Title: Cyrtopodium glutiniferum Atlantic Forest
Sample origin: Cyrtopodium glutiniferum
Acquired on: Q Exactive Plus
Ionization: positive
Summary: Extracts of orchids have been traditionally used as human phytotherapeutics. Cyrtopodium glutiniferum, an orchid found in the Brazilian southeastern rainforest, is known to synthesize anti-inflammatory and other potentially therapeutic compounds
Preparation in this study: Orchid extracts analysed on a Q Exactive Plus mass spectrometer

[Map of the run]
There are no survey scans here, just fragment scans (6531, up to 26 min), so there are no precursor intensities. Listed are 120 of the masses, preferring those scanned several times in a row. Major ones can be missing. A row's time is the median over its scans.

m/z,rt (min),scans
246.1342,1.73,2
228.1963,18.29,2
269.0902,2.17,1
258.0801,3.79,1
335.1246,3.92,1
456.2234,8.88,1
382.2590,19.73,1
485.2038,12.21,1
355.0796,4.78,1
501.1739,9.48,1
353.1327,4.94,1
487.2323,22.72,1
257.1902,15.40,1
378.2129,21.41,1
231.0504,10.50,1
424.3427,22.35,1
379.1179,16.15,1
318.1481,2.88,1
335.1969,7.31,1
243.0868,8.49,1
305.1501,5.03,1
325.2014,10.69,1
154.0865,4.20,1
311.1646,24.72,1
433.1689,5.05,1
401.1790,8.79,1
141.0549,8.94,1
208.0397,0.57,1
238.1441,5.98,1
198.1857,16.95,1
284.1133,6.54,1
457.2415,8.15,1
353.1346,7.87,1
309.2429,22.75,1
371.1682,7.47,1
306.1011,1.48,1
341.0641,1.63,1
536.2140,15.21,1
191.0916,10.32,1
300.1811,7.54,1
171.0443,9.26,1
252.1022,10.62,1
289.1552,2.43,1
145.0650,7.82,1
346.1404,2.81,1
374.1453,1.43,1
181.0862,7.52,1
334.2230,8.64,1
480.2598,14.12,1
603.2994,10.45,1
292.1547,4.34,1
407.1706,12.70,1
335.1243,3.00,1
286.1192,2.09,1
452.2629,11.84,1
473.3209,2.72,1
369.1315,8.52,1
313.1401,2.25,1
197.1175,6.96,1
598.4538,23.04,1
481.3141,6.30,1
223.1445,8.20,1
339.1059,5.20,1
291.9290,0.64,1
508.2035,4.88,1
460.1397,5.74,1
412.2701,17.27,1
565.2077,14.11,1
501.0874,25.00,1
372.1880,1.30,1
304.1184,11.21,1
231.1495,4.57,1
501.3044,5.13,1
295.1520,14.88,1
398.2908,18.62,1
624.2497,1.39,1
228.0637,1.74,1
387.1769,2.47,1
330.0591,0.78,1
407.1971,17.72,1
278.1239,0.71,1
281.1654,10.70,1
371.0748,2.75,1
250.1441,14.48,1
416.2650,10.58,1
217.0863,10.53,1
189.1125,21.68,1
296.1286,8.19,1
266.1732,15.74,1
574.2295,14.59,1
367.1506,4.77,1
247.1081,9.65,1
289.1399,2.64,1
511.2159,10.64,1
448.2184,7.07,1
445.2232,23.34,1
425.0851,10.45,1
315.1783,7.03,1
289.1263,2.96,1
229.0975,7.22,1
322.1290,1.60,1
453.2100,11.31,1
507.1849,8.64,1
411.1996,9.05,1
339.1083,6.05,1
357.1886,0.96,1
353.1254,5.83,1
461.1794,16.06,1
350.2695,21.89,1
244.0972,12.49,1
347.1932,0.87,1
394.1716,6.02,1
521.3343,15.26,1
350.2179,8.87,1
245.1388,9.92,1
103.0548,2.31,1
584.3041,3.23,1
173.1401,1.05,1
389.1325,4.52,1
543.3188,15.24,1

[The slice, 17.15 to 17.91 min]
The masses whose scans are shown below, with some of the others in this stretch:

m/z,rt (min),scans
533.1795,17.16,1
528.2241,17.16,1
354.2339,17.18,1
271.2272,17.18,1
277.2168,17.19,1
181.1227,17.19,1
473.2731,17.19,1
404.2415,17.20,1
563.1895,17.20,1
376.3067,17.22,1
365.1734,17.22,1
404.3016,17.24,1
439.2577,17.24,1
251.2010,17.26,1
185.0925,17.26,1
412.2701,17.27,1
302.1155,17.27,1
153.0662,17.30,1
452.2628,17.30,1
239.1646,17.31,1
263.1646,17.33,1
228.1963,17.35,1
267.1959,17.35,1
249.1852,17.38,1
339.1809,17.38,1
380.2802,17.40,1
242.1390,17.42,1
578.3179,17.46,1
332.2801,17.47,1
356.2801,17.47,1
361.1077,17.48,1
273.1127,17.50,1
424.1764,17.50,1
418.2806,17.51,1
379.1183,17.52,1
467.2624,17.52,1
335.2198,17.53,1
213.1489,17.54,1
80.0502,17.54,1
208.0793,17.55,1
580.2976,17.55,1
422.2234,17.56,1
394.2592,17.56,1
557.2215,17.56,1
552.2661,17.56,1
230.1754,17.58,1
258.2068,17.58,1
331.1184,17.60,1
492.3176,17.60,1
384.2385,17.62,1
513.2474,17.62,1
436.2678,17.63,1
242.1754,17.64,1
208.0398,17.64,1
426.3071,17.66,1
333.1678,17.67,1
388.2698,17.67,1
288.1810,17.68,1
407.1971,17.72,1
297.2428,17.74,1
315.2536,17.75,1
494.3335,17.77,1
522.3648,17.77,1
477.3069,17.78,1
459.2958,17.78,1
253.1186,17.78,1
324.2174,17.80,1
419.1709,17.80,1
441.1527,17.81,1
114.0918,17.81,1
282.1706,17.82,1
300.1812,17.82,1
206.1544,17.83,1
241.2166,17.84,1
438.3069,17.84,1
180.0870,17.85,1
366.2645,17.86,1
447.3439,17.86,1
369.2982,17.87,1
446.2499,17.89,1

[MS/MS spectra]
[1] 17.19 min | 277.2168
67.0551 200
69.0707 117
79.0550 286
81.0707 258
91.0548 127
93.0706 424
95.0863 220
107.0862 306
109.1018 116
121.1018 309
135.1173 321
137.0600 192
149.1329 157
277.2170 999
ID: Ion formula C18H29O2+; adduct and structure open.
Assigned peaks:
67.0551 C5H7+
69.0707 C5H9+
79.0550 C6H7+
81.0707 C6H9+
91.0548 C7H7+
93.0706 C7H9+
95.0863 C7H11+
107.0862 C8H11+
109.1018 C8H13+
121.1018 C9H13+
135.1173 C10H15+
137.0600 C8H9O2+
149.1329 C11H17+
277.2170 precursor

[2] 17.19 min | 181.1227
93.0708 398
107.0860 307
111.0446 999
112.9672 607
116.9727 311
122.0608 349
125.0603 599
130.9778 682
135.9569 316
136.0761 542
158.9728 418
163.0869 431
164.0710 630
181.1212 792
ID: Mass differences fit C4H8 to 125.0603. Small ions: 136.0761 C8H10NO+, 125.0603 C7H9O2+, 122.0608 C7H8NO+, 111.0446 C6H7O2+, 107.0860 C8H11+, 93.0708 C7H9+. Commonly read as 136.0761 (tyrosine immonium), though other structures fit. No formula scored well. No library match.

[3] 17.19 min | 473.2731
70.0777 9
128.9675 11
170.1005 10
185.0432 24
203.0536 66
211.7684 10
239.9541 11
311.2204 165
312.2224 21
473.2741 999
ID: Ion C22H42NaO9+, likely [M+Na]+ of C22H42O9; structure open.
Assigned peaks:
185.0432 C6H10NaO5+
203.0536 C6H12NaO6+
311.2204 C16H32NaO4+
473.2741 precursor

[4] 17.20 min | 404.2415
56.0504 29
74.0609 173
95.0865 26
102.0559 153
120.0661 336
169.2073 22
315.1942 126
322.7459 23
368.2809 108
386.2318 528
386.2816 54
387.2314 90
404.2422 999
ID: Ion C21H35NNaO5+, likely [M+Na]+ of C21H35NO5; structure open.
Assigned peaks:
56.0504 C3H6N+
74.0609 C3H8NO+
95.0865 C7H11+
102.0559 C4H8NO2+
120.0661 C4H10NO3+
315.1942 C18H28NaO3+ loss of C3H7NO2
386.2318 C21H33NNaO4+ loss of H2O
404.2422 precursor

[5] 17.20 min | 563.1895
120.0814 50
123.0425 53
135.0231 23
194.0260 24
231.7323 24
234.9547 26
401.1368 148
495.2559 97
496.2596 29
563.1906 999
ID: Mass differences fit C6H10O5 to 401.1368. Small ions: 120.0814 C8H10N+. Commonly read as 120.0814 (phenylalanine immonium), though other structures fit. No formula scored well. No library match.

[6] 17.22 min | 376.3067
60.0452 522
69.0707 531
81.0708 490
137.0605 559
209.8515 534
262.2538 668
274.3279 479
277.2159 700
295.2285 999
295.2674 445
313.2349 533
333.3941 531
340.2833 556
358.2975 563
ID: Best ion formula, uncertain: C20H42NO5+.
Assigned peaks:
60.0452 C2H6NO+
69.0707 C5H9+
81.0708 C6H9+
137.0605 C8H9O2+
262.2538 C18H32N+
295.2285 C18H31O3+
358.2975 C20H40NO4+ loss of H2O

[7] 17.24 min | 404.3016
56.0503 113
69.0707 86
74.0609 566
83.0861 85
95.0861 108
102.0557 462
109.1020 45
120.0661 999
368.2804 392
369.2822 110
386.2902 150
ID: Ion C21H42NO6+, likely [M+H]+ of C21H41NO6; structure open.
Assigned peaks:
56.0503 C3H6N+
69.0707 C5H9+
74.0609 C3H8NO+
83.0861 C6H11+
95.0861 C7H11+
102.0557 C4H8NO2+
109.1020 C8H13+
120.0661 C4H10NO3+
368.2804 C21H38NO4+ loss of 2 H2O

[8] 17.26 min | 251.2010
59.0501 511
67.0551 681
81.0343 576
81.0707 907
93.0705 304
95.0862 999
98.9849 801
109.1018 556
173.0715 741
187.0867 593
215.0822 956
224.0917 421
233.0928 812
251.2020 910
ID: Ion formula C16H27O2+; adduct and structure open.

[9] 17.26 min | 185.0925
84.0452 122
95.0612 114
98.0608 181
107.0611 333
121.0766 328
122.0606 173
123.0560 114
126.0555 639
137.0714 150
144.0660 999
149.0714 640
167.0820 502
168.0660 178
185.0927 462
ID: Ion formula C8H13N2O3+; adduct and structure open.
Assigned peaks:
84.0452 C4H6NO+
95.0612 C5H7N2+ loss of C3H6O3
98.0608 C5H8NO+ loss of C3H5NO2
107.0611 C6H7N2+ loss of C2H6O3
121.0766 C7H9N2+ loss of CH2O2 + H2O
122.0606 C7H8NO+ loss of CH5NO2
123.0560 C6H7N2O+ loss of C2H6O2
126.0555 C6H8NO2+ loss of C2H5NO
137.0714 C7H9N2O+ loss of CH4O2
144.0660 C6H10NO3+ loss of C2H3N
149.0714 C8H9N2O+ loss of 2 H2O
167.0820 C8H11N2O2+ loss of H2O
168.0660 C8H10NO3+ loss of NH3
185.0927 precursor

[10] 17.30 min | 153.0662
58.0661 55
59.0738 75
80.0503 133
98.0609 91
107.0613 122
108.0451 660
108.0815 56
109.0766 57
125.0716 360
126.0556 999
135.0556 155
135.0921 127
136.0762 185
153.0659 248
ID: Ion formula C7H9N2O2+; adduct and structure open.
Assigned peaks:
80.0503 C5H6N+ loss of C2H3NO2
98.0609 C5H8NO+ loss of C2HNO
107.0613 C6H7N2+ loss of CH2O2
108.0451 C6H6NO+ loss of CH3NO
109.0766 C6H9N2+ loss of CO2
125.0716 C6H9N2O+ loss of CO
126.0556 C6H8NO2+ loss of HCN
135.0556 C7H7N2O+ loss of H2O
153.0659 precursor

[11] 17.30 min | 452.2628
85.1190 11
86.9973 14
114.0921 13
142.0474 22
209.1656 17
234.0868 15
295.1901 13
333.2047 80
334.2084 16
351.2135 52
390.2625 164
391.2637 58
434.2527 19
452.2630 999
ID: Ion C22H39NNaO7+, likely [M+Na]+ of C22H39NO7; structure open.
Assigned peaks:
114.0921 C6H12NO+
142.0474 C4H9NNaO3+
295.1901 C15H28NaO4+
333.2047 C18H30NaO4+
390.2625 C21H37NNaO4+ loss of CH2O3
434.2527 C22H37NNaO6+ loss of H2O
452.2630 precursor

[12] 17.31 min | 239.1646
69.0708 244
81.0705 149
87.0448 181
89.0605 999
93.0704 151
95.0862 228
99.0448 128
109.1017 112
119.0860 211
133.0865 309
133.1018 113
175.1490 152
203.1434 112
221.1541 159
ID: Ion formula C14H23O3+; adduct and structure open.
Assigned peaks:
69.0708 C5H9+
81.0705 C6H9+
87.0448 C4H7O2+
93.0704 C7H9+
95.0862 C7H11+
99.0448 C5H7O2+
109.1017 C8H13+
119.0860 C9H11+
133.1018 C10H13+
175.1490 C13H19+ loss of CH2O2 + H2O
203.1434 C14H19O+ loss of 2 H2O
221.1541 C14H21O2+ loss of H2O

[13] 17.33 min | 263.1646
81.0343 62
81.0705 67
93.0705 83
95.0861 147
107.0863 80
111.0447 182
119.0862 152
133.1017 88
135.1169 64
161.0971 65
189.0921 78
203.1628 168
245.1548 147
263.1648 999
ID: Ion formula C16H23O3+; adduct and structure open.
Assigned peaks:
81.0343 C5H5O+
81.0705 C6H9+
93.0705 C7H9+
95.0861 C7H11+
107.0863 C8H11+
111.0447 C6H7O2+
119.0862 C9H11+
133.1017 C10H13+
135.1169 C10H15+
161.0971 C11H13O+
189.0921 C12H13O2+ loss of C4H10O
245.1548 C16H21O2+ loss of H2O
263.1648 precursor

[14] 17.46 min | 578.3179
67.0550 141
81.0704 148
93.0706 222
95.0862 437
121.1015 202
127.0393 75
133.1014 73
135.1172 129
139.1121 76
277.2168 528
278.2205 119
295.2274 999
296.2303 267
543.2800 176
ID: Ion C27H48NO12+, likely [M+NH4]+ of C27H44O12; structure open.
Assigned peaks:
67.0550 C5H7+
81.0704 C6H9+
93.0706 C7H9+
95.0862 C7H11+
121.1015 C9H13+
127.0393 C6H7O3+
133.1014 C10H13+
135.1172 C10H15+
139.1121 C9H15O+
277.2168 C18H29O2+
295.2274 C18H31O3+

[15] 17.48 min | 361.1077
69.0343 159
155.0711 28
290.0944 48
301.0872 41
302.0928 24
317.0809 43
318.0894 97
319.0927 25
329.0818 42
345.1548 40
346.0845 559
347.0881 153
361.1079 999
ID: Ion formula C22H17O5+; adduct and structure open.
Ranked candidates for C22H16O5 [M+H]+:
latinone, COC1=CC(=O)c2cc(-c3ccccc3)c3cc(O)c(OC)cc3c2C1=O (12%)
COc1ccc(C=C2c3cccc(O)c3C(=O)c3c(O)cccc32)cc1O (4%)
other (84%)
Assigned peaks:
69.0343 C4H5O+
301.0872 C20H13O3+ loss of C2H4O2
318.0894 C20H14O4+•
329.0818 C21H13O4+ loss of CH4O
346.0845 C21H14O5+•
361.1079 precursor

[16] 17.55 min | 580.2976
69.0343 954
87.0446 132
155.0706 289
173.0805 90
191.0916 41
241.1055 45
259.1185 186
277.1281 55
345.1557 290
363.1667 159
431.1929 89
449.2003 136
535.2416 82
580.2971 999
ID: Ion C26H46NO13+, likely [M+NH4]+ of C26H42O13; structure open.
Ranked candidates for C26H42O13 [M+NH4]+:
CCOC(=O)CC(C)OC(=O)CC(C)OC(=O)CC(C)OC(=O)CC(C)OC(=O)CC(C)OC(=O)CC(C)O (in silico) (22%)
other (78%)
Assigned peaks:
69.0343 C4H5O+
87.0446 C4H7O2+
155.0706 C8H11O3+
191.0916 C8H15O5+
259.1185 C12H19O6+
345.1557 C16H25O8+
363.1667 C16H27O9+
431.1929 C20H31O10+
535.2416 C24H39O13+ loss of C2H7N
580.2971 precursor

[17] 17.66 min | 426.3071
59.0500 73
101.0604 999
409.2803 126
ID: Ion C20H44NO8+, likely [M+NH4]+ of C20H40O8; structure open.
Ranked candidates for C20H40O8 [M+NH4]+:
CC(=O)OCC(C)OCC(C)OCC(C)OCC(C)OCC(C)OCC(C)O (in silico) (11%)
CC(=O)OC(C)COC(C)COC(C)COC(C)COC(C)COC(C)CO (in silico) (3%)
other (86%)
Assigned peaks:
59.0500 C3H7O+
101.0604 C5H9O2+

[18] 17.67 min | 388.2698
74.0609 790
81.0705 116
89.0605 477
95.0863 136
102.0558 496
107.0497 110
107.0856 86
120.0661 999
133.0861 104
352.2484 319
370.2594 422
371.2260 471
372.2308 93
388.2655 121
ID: Ion C20H38NO6+, likely [M+H]+ of C20H37NO6; structure open.
Assigned peaks:
74.0609 C3H8NO+
81.0705 C6H9+
89.0605 C4H9O2+
95.0863 C7H11+
102.0558 C4H8NO2+
107.0497 C7H7O+
107.0856 C8H11+
120.0661 C4H10NO3+
133.0861 C6H13O3+

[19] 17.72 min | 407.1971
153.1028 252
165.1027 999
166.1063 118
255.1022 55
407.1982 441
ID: Formula only (level 4): C24H26N2O4, [M+H]+.
Assigned peaks:
153.1028 C8H13N2O+
165.1027 C9H13N2O+
255.1022 C16H15O3+
407.1982 precursor

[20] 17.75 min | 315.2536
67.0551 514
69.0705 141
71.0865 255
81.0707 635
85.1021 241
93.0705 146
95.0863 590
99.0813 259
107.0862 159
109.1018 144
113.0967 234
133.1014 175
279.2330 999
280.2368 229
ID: Ion formula C18H35O4+; adduct and structure open. Likely class: Fatty Acyls.
Assigned peaks:
67.0551 C5H7+
69.0705 C5H9+
71.0865 C5H11+
81.0707 C6H9+
85.1021 C6H13+
93.0705 C7H9+
95.0863 C7H11+
99.0813 C6H11O+
107.0862 C8H11+
109.1018 C8H13+
113.0967 C7H13O+
133.1014 C10H13+
279.2330 C18H31O2+ loss of 2 H2O

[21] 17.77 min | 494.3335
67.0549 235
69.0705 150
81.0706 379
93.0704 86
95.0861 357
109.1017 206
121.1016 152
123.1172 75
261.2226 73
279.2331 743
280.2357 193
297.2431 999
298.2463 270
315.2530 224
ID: Ion C24H48NO9+, likely [M+NH4]+ of C24H44O9; structure open.
Assigned peaks:
67.0549 C5H7+
69.0705 C5H9+
81.0706 C6H9+
93.0704 C7H9+
95.0861 C7H11+
109.1017 C8H13+
121.1016 C9H13+
123.1172 C9H15+
261.2226 C18H29O+
297.2431 C18H33O3+

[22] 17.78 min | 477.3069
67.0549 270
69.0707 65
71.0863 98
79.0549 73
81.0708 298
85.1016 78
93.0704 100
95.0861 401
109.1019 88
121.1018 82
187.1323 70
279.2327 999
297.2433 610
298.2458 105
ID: Appears at about the same time as scan 21, and the two masses fit one molecule, C24H44O9, as [M+NH4]+ there and [M+H]+ here. So this ion is probably C24H45O9+.
Assigned peaks:
67.0549 C5H7+
69.0707 C5H9+
71.0863 C5H11+
79.0549 C6H7+
81.0708 C6H9+
85.1016 C6H13+
93.0704 C7H9+
95.0861 C7H11+
109.1019 C8H13+
121.1018 C9H13+
279.2327 C18H31O2+
297.2433 C18H33O3+

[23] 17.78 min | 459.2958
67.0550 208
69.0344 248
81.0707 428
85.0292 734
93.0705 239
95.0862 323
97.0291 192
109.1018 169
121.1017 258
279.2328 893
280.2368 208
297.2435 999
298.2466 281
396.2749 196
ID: Best ion formula, uncertain: C24H43O8+.
Assigned peaks:
67.0550 C5H7+
69.0344 C4H5O+
81.0707 C6H9+
85.0292 C4H5O2+
93.0705 C7H9+
95.0862 C7H11+
97.0291 C5H5O2+
109.1018 C8H13+
121.1017 C9H13+
279.2328 C18H31O2+
297.2435 C18H33O3+

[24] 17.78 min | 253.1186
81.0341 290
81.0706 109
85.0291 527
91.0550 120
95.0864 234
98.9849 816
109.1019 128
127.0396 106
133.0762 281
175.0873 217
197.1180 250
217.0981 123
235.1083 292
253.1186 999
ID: Ion formula C12H17N2O4+; adduct and structure open.
Assigned peaks:
81.0341 C5H5O+
81.0706 C6H9+
85.0291 C4H5O2+
91.0550 C7H7+
95.0864 C7H11+
109.1019 C8H13+
127.0396 C6H7O3+
133.0762 C8H9N2+
175.0873 C10H11N2O+ loss of C2H6O3
197.1180 C11H17O3+ loss of CN2O
217.0981 C12H13N2O2+ loss of 2 H2O
235.1083 C12H15N2O3+ loss of H2O
253.1186 precursor

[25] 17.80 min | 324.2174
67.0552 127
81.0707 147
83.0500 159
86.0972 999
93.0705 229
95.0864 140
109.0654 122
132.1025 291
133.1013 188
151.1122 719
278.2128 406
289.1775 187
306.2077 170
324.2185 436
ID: Ion formula C18H30NO4+; adduct and structure open.
Assigned peaks:
67.0552 C5H7+
81.0707 C6H9+
83.0500 C5H7O+
86.0972 C5H12N+
93.0705 C7H9+
95.0864 C7H11+
109.0654 C7H9O+
132.1025 C6H14NO2+
133.1013 C10H13+
151.1122 C10H15O+
278.2128 C17H28NO2+ loss of CH2O2
306.2077 C18H28NO3+ loss of H2O
324.2185 precursor

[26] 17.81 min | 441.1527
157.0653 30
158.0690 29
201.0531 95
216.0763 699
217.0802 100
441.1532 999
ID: Ion C22H26NaO8+, likely [M+Na]+ of C22H26O8; structure open.
Assigned peaks:
157.0653 C11H9O+
201.0531 C10H10NaO3+
216.0763 C11H13NaO3+•
441.1532 precursor

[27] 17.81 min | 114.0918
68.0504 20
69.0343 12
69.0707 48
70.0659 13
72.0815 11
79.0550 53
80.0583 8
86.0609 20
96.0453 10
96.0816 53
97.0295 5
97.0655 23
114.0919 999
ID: Ion C6H12NO+, likely [M+H]+ of C6H11NO; structure open.
Ranked candidates for C6H11NO [M+H]+:
Caprolactam, OC1=NCCCCC1 (35%)
other (65%)
Assigned peaks:
68.0504 C4H6N+ loss of C2H6O
69.0343 C4H5O+ loss of C2H7N
69.0707 C5H9+ loss of CH3NO
70.0659 C4H8N+ loss of C2H4O
72.0815 C4H10N+ loss of C2H2O
79.0550 C6H7+ loss of H2O + NH3
86.0609 C4H8NO+ loss of C2H4
96.0816 C6H10N+ loss of H2O
97.0655 C6H9O+ loss of NH3
114.0919 precursor

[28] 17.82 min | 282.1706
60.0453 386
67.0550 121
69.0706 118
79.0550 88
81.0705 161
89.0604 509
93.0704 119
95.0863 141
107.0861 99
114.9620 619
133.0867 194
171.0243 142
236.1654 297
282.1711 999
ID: Ion formula C15H24NO4+; adduct and structure open.
Assigned peaks:
60.0453 C2H6NO+
67.0550 C5H7+
69.0706 C5H9+
79.0550 C6H7+
81.0705 C6H9+
93.0704 C7H9+
95.0863 C7H11+
107.0861 C8H11+
236.1654 C14H22NO2+ loss of CH2O2
282.1711 precursor

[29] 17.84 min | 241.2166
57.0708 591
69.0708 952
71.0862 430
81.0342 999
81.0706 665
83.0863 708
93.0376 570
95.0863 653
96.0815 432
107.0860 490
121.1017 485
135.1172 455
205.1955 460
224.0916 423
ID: Tentatively the lipid FA 15:1 (C15H28O2, [M+H]+).
Assigned peaks:
57.0708 C4H9+
69.0708 C5H9+
71.0862 C5H11+
81.0342 C5H5O+
81.0706 C6H9+
83.0863 C6H11+
95.0863 C7H11+
107.0860 C8H11+
121.1017 C9H13+
205.1955 C15H25+ loss of 2 H2O

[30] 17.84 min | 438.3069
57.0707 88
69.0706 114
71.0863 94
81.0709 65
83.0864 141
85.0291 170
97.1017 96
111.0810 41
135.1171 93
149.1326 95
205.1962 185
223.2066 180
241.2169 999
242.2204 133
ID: Ion C21H44NO8+, likely [M+NH4]+ of C21H40O8; structure open.
Assigned peaks:
57.0707 C4H9+
69.0706 C5H9+
71.0863 C5H11+
81.0709 C6H9+
83.0864 C6H11+
85.0291 C4H5O2+
97.1017 C7H13+
111.0810 C7H11O+
135.1171 C10H15+
149.1326 C11H17+
205.1962 C15H25+
223.2066 C15H27O+
241.2169 C15H29O2+

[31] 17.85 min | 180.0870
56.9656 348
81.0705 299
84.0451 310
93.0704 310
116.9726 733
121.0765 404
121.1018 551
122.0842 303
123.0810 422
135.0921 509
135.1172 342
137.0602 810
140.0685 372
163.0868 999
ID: Ion C6H14NO5+, likely [M+H]+ of C6H13NO5; structure open. Much of the strong signal is not assigned to this ion.

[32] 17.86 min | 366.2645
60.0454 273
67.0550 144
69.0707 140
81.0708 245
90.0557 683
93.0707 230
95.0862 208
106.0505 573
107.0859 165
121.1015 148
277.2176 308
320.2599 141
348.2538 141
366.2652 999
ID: Ion formula C21H36NO4+; adduct and structure open.
Assigned peaks:
60.0454 C2H6NO+
67.0550 C5H7+
69.0707 C5H9+
81.0708 C6H9+
90.0557 C3H8NO2+
93.0707 C7H9+
95.0862 C7H11+
106.0505 C3H8NO3+
107.0859 C8H11+
121.1015 C9H13+
277.2176 C18H29O2+ loss of C3H7NO2
320.2599 C20H34NO2+ loss of CH2O2
366.2652 precursor

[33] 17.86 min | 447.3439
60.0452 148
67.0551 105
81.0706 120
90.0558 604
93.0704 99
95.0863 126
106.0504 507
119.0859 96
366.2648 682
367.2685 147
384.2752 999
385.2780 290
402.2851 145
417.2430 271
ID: Ion C23H47N2O6+, likely [M+NH4]+ of C23H43NO6; structure open.
Assigned peaks:
60.0452 C2H6NO+
67.0551 C5H7+
81.0706 C6H9+
90.0558 C3H8NO2+
93.0704 C7H9+
95.0863 C7H11+
106.0504 C3H8NO3+
119.0859 C9H11+
366.2648 C21H36NO4+

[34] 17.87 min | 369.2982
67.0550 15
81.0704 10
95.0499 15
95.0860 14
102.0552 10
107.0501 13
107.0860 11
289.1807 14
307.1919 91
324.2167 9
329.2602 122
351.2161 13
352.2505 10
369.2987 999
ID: Small ions: 107.0860 C8H11+, 107.0501 C7H7O+, 102.0552 C4H8NO2+, 95.0860 C7H11+, 95.0499 C6H7O+, 81.0704 C6H9+, 67.0550 C5H7+. No formula scored well. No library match.

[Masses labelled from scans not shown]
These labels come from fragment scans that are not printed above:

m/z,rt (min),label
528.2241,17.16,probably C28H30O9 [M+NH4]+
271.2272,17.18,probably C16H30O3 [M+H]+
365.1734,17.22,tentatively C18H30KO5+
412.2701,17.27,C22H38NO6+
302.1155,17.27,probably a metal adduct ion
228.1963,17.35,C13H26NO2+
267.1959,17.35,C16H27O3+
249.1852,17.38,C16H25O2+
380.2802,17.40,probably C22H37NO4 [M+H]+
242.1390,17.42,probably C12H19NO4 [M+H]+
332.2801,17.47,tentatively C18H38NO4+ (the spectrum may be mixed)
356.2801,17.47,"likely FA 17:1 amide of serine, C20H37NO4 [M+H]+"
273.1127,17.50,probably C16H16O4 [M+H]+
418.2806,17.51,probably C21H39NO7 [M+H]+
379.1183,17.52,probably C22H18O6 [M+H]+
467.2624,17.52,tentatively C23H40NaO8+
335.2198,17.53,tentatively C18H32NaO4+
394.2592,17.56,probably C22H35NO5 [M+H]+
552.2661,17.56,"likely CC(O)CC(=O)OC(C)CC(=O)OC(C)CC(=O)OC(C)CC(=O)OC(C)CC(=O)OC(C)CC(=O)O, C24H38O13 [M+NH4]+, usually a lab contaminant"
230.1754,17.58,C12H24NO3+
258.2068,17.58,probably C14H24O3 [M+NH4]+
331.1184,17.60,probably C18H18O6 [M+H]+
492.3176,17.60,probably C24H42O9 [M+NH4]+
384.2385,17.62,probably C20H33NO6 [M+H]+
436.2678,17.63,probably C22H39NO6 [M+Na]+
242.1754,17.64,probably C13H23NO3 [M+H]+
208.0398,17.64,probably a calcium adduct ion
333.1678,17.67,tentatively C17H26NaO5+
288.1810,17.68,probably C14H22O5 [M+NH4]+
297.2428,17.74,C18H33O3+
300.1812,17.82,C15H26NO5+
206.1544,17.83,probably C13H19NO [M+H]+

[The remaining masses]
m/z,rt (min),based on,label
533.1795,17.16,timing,probably [M+Na]+ of the molecule that gives 528.2241 (C28H30O9)
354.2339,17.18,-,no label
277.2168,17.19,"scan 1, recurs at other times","C18H29O2+ (perhaps background, or a peak's tail)"
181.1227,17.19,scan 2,no label
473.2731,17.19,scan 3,probably C22H42O9 [M+Na]+
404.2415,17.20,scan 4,probably C21H35NO5 [M+Na]+
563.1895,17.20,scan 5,no label
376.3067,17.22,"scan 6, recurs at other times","tentatively C20H42NO5+ (perhaps background, or a peak's tail)"
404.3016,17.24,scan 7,probably C21H41NO6 [M+H]+
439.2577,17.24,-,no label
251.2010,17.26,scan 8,probably C16H27O2+
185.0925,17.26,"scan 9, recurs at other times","C8H13N2O3+ (perhaps background, or a peak's tail)"
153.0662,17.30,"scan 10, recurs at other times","C7H9N2O2+ (perhaps background, or a peak's tail)"
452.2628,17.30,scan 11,probably C22H39NO7 [M+Na]+
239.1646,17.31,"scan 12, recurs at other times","C14H23O3+ (perhaps background, or a peak's tail)"
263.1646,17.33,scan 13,C16H23O3+
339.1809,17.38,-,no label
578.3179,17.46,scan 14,probably C27H44O12 [M+NH4]+
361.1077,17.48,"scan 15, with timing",probably [M+H-H2O]+ of the molecule that gives 379.1183 (C22H18O6)
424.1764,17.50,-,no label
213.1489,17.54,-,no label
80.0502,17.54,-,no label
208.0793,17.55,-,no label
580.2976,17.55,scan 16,probably C26H42O13 [M+NH4]+
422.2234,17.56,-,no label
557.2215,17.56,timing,"probably [M+Na]+ of the molecule that gives 552.2661 (C24H38O13), usually a lab contaminant"
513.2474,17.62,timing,probably [M+K]+ of the molecule that gives 492.3176 (C24H42O9)
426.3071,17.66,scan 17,probably C20H40O8 [M+NH4]+
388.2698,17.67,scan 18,probably C20H37NO6 [M+H]+
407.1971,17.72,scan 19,probably C24H26N2O4 [M+H]+
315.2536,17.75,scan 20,C18H35O4+
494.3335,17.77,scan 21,probably C24H44O9 [M+NH4]+
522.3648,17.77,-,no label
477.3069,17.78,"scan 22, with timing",probably [M+H]+ of the molecule that gives 494.3335 (C24H44O9)
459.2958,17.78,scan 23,tentatively C24H43O8+
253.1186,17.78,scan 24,C12H17N2O4+
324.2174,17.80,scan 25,C18H30NO4+
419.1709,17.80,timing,probably [M+H]+ of the molecule that gives 441.1527 (C22H26O8)
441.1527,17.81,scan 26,probably C22H26O8 [M+Na]+
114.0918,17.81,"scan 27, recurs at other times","probably C6H11NO [M+H]+ (perhaps background, or a peak's tail)"
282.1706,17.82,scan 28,C15H24NO4+
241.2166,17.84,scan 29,"tentatively FA 15:1, C15H28O2 [M+H]+"
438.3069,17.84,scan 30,probably C21H40O8 [M+NH4]+
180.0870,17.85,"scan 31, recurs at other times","probably C6H13NO5 [M+H]+ (the spectrum may be mixed) (perhaps background, or a peak's tail)"
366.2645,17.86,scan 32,C21H36NO4+
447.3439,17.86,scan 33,probably C23H43NO6 [M+NH4]+
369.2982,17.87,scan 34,no label
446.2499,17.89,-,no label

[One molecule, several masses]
- At 17.16 min, 2 masses probably come from one molecule, C28H30O9: 528.2241 [M+NH4]+ and 533.1795 [M+Na]+.
- At 17.52 min, 2 masses probably come from one molecule, C22H18O6: 379.1183 [M+H]+ and 361.1077 [M+H-H2O]+.
- At 17.56 min, 2 masses probably come from one molecule, likely CC(O)CC(=O)OC(C)CC(=O)OC(C)CC(=O)OC(C)CC(=O)OC(C)CC(=O)OC(C)CC(=O)O (C24H38O13), usually a lab contaminant: 552.2661 [M+NH4]+ and 557.2215 [M+Na]+.
- At 17.60 min, 2 masses probably come from one molecule, C24H42O9: 492.3176 [M+NH4]+ and 513.2474 [M+K]+.
- At 17.77 min, 2 masses probably come from one molecule, C24H44O9: 494.3335 [M+NH4]+ and 477.3069 [M+H]+.
- At 17.81 min, 2 masses probably come from one molecule, C22H26O8: 441.1527 [M+Na]+ and 419.1709 [M+H]+.